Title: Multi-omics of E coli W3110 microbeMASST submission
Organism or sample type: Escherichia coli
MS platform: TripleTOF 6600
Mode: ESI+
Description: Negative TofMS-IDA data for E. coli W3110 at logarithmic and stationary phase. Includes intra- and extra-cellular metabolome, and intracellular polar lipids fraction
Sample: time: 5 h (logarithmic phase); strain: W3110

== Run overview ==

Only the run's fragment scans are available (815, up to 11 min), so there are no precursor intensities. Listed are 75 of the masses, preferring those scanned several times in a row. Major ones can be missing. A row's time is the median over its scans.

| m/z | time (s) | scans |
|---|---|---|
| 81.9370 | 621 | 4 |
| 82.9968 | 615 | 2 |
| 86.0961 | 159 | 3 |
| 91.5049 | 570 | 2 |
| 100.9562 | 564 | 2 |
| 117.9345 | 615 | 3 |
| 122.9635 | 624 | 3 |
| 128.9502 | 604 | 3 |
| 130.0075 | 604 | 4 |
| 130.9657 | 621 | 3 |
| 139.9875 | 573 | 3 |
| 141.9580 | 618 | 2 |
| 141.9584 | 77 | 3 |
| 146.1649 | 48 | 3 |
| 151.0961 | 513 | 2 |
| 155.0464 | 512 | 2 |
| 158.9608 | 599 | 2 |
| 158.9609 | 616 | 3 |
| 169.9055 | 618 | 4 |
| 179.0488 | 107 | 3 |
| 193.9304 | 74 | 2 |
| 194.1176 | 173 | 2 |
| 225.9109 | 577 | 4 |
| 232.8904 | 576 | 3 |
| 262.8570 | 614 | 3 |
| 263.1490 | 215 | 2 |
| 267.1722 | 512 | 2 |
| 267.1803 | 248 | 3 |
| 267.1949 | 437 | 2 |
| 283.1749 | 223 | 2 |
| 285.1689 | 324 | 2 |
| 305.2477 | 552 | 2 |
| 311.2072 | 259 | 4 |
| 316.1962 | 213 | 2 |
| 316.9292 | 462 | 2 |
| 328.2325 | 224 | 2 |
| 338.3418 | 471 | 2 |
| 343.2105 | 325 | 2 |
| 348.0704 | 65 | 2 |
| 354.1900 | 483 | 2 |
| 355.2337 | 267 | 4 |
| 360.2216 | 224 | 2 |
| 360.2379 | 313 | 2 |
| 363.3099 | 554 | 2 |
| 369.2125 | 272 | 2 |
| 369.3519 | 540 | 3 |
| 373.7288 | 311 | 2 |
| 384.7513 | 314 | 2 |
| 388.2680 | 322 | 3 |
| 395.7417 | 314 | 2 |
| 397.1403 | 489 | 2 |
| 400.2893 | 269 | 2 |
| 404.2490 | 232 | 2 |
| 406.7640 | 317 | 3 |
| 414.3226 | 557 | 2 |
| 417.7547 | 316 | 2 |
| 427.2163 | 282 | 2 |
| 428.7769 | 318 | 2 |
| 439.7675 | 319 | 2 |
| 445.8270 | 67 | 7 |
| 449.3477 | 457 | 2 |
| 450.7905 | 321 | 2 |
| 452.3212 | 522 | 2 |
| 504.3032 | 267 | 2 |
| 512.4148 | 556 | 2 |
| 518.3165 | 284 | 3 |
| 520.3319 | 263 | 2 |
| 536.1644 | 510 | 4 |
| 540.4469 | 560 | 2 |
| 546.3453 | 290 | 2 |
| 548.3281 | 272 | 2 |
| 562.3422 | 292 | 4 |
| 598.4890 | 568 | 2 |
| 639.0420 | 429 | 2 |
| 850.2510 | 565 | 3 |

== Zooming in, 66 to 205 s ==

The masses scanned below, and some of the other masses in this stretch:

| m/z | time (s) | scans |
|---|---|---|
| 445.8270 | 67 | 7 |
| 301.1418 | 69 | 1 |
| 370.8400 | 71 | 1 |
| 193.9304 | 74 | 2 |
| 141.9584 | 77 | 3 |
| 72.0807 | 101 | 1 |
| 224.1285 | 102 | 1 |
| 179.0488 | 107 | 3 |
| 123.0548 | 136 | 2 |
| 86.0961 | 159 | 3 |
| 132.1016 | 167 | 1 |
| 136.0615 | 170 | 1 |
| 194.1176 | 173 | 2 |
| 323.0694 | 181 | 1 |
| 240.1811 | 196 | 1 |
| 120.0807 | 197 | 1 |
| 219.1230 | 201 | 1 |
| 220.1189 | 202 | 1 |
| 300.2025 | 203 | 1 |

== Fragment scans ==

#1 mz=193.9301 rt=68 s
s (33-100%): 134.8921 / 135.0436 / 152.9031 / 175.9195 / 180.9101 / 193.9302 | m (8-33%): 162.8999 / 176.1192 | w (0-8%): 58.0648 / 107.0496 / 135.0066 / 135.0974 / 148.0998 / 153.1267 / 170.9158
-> Likely inorganic or metal-containing ion. Estimated probability 0.80.

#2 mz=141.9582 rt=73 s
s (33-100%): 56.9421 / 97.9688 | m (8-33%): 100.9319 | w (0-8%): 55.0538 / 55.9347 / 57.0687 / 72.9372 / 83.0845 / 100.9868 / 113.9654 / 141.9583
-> Likely inorganic or metal-containing ion. Estimated probability 0.80.

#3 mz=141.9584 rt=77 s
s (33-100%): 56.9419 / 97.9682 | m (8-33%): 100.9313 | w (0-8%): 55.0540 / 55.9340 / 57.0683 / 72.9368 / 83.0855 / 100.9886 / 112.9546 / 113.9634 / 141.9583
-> Likely inorganic or metal-containing ion. Estimated probability 0.80.

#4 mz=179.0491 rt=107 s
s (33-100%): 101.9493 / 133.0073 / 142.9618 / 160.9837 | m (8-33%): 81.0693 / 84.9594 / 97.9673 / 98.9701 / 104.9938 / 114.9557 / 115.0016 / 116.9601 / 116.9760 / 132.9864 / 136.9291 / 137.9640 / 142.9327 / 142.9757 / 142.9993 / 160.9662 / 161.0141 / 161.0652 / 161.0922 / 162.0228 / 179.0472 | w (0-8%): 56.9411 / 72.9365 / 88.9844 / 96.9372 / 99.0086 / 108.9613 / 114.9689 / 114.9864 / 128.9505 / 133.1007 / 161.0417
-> Precursor loses NH3 to 162.0228, C2H6O to 133.0073. No confident formula. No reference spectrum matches.

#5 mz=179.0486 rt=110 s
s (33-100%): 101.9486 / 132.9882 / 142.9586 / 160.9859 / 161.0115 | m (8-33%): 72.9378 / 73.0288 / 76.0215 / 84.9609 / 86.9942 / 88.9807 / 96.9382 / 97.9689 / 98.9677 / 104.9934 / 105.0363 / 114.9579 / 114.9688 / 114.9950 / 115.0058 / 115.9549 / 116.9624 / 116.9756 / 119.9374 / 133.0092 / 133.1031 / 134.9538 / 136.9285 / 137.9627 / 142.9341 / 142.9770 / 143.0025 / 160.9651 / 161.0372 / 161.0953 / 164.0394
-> Best ion formula, uncertain: C5H11N2O3S+. The call may need more than this one scan. Some main peaks are unassigned, so the spectrum may be mixed.

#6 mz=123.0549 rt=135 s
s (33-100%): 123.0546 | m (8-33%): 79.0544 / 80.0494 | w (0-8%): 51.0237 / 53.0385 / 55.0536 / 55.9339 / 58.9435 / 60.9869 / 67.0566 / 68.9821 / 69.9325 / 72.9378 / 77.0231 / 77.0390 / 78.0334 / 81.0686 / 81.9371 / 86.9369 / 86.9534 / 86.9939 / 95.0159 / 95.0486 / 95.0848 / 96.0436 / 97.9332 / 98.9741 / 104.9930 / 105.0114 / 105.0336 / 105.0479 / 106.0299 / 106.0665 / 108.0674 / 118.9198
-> Likely formula C6H6N2O ([M+H]+, ion C6H7N2O+).

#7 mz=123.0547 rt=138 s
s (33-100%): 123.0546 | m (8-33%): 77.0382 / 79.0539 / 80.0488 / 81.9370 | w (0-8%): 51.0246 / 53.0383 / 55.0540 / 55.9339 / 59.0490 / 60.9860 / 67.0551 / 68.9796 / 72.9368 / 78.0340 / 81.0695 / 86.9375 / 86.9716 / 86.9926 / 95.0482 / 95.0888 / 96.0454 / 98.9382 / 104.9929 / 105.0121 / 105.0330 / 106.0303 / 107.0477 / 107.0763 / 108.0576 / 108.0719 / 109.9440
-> Likely formula C6H6N2O ([M+H]+, ion C6H7N2O+).

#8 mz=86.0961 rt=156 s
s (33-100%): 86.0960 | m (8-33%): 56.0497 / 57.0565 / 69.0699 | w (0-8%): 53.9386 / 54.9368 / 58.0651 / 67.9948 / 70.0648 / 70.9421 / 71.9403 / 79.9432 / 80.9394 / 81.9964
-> The ion is C5H12N+. Estimated probability 1.00.
Assigned peaks:
  56.0497 = C3H6N+ (C2H6 lost)
  58.0651 = C3H8N+ (C2H4 lost)
  69.0699 = C5H9+ (NH3 lost)
  70.0648 = C4H8N+ (CH4 lost)
  86.0960 = C5H12N+ (precursor)

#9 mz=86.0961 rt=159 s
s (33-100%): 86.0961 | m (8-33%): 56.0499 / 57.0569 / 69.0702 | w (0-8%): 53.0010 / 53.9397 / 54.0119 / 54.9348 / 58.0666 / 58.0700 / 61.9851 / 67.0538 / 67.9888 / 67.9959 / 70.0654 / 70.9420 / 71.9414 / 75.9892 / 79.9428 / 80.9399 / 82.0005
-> Likely formula C5H11N ([M+H]+, ion C5H12N+). Estimated probability 0.89.
Ranked candidates for C5H11N [M+H]+:
  Piperidine, C1CCNCC1 33%
  Cyclopentylamine, NC1CCCC1 10%
  pentan-2-imine, CCCC(C)=N 6%
  1,2-dimethylcyclopropan-1-amine, CC1CC1(C)N 4%
  other 47%
Assigned peaks:
  56.0499 = C3H6N+ (C2H6 lost)
  69.0702 = C5H9+ (NH3 lost)
  70.0654 = C4H8N+ (CH4 lost)
  86.0961 = C5H12N+ (precursor)

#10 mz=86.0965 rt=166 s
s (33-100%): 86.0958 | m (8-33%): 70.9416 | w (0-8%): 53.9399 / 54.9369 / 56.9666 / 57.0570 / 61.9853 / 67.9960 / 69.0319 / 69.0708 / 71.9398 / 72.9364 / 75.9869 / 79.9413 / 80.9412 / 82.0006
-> The ion is C5H12N+.

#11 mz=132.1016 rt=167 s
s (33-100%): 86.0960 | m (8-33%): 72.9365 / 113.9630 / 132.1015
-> Likely formula C6H13NO2 ([M+H]+, ion C6H14NO2+). Estimated probability 0.97. Class: Carboxylic acids and derivatives.
Assigned peaks:
  86.0960 = C5H12N+ (CH2O2 lost)
  132.1015 = C6H14NO2+ (precursor)

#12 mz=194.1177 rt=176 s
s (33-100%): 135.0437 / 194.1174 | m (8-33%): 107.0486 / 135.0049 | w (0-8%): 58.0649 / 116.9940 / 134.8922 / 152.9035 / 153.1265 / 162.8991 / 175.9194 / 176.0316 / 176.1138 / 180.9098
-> Tentatively (4-carboxyphenyl)methyl-trimethylazanium, C[N+](C)(C)Cc1ccc(C(=O)O)cc1 (C11H16NO2, [M]+). This scan alone may not settle the call. Estimated probability 0.53.
Ranked candidates for C11H16NO2 [M]+:
  (4-carboxyphenyl)methyl-trimethylazanium, C[N+](C)(C)Cc1ccc(C(=O)O)cc1 53%
  (3-carboxyphenyl)methyl-trimethylazanium, C[N+](C)(C)Cc1cccc(C(=O)O)c1 6%
  other 41%
Assigned peaks:
  58.0649 = C3H8N+
  107.0486 = C7H7O+ (C4H9NO lost)
  135.0437 = C8H7O2+ (C3H9N lost)
  194.1174 = C11H16NO2+ (precursor)

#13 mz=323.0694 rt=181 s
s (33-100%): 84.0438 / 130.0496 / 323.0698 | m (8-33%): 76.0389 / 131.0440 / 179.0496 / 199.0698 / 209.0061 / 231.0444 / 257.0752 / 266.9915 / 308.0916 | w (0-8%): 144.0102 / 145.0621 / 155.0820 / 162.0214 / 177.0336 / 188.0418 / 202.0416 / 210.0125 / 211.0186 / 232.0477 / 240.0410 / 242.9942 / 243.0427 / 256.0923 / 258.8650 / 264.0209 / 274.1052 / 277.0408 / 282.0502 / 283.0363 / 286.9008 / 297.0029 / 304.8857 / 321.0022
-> Fragments with one fitting formula: 130.0496 C5H8NO3+, 84.0438 C4H6NO+, 76.0389 C2H6NO2+. Commonly read as 84.0438 (glutamate or glutamine fragment), though other structures fit. No confident formula. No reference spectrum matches.

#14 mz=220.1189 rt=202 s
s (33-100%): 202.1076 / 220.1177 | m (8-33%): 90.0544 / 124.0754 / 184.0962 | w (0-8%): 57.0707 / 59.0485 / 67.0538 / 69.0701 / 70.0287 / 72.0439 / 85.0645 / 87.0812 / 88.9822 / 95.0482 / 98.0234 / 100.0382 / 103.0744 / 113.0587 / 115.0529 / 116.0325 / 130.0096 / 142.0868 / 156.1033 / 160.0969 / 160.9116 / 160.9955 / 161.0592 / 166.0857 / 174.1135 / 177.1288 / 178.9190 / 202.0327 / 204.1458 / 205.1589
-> C9H17NO5, seen as [M+H]+. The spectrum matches pantothenic acid, CC(C)(CO)C(O)C(=O)NCCC(=O)O (MSI level 2).
Assigned peaks:
  59.0485 = C3H7O+
  67.0538 = C5H7+
  69.0701 = C5H9+
  70.0287 = C3H4NO+
  72.0439 = C3H6NO+
  85.0645 = C5H9O+
  87.0812 = C5H11O+
  90.0544 = C3H8NO2+
  95.0482 = C6H7O+
  98.0234 = C4H4NO2+
  100.0382 = C4H6NO2+
  103.0744 = C5H11O2+ from *C(O)C(C)(C)CO
  113.0587 = C6H9O2+
  124.0754 = C7H10NO+
  142.0868 = C7H12NO2+ (C2H6O3 lost)
  160.0969 = C7H14NO3+ from *CNC(=O)C(O)C(C)(C)CO
  184.0962 = C9H14NO3+ (2 H2O lost)
  202.1076 = C9H16NO4+ (H2O lost)
  220.1177 = C9H18NO5+ (precursor)

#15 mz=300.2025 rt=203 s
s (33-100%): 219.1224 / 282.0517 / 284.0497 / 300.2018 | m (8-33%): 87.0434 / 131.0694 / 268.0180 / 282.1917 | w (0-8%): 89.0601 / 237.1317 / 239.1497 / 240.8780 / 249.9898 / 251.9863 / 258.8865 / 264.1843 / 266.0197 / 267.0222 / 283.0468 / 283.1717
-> Precursor loses H2O to 282.1917. Fragments with one fitting formula: 87.0434 C4H7O2+. No confident formula. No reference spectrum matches.

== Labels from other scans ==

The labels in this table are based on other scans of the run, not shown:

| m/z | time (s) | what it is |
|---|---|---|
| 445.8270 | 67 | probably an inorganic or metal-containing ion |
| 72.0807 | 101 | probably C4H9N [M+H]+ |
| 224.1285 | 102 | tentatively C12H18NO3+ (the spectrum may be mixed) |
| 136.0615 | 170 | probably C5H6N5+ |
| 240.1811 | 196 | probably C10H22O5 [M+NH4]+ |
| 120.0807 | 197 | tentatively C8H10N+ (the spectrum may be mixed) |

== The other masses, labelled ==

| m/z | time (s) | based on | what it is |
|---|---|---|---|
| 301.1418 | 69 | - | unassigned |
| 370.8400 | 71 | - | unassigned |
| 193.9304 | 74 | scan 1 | probably an inorganic or metal-containing ion |
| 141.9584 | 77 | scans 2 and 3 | probably an inorganic or metal-containing ion |
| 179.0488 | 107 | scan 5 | tentatively C5H11N2O3S+ (the spectrum may be mixed) |
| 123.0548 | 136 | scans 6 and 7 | probably C6H6N2O [M+H]+ |
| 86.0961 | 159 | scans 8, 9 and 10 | probably C5H11N [M+H]+ |
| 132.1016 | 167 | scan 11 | probably C6H13NO2 [M+H]+ |
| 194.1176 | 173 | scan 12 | tentatively (4-carboxyphenyl)methyl-trimethylazanium, C11H16NO2 [M]+, usually a lab contaminant |
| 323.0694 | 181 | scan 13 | unassigned |
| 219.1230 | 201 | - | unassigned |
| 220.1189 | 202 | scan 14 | putatively pantothenic acid, C9H17NO5 [M+H]+ |
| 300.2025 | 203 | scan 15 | unassigned |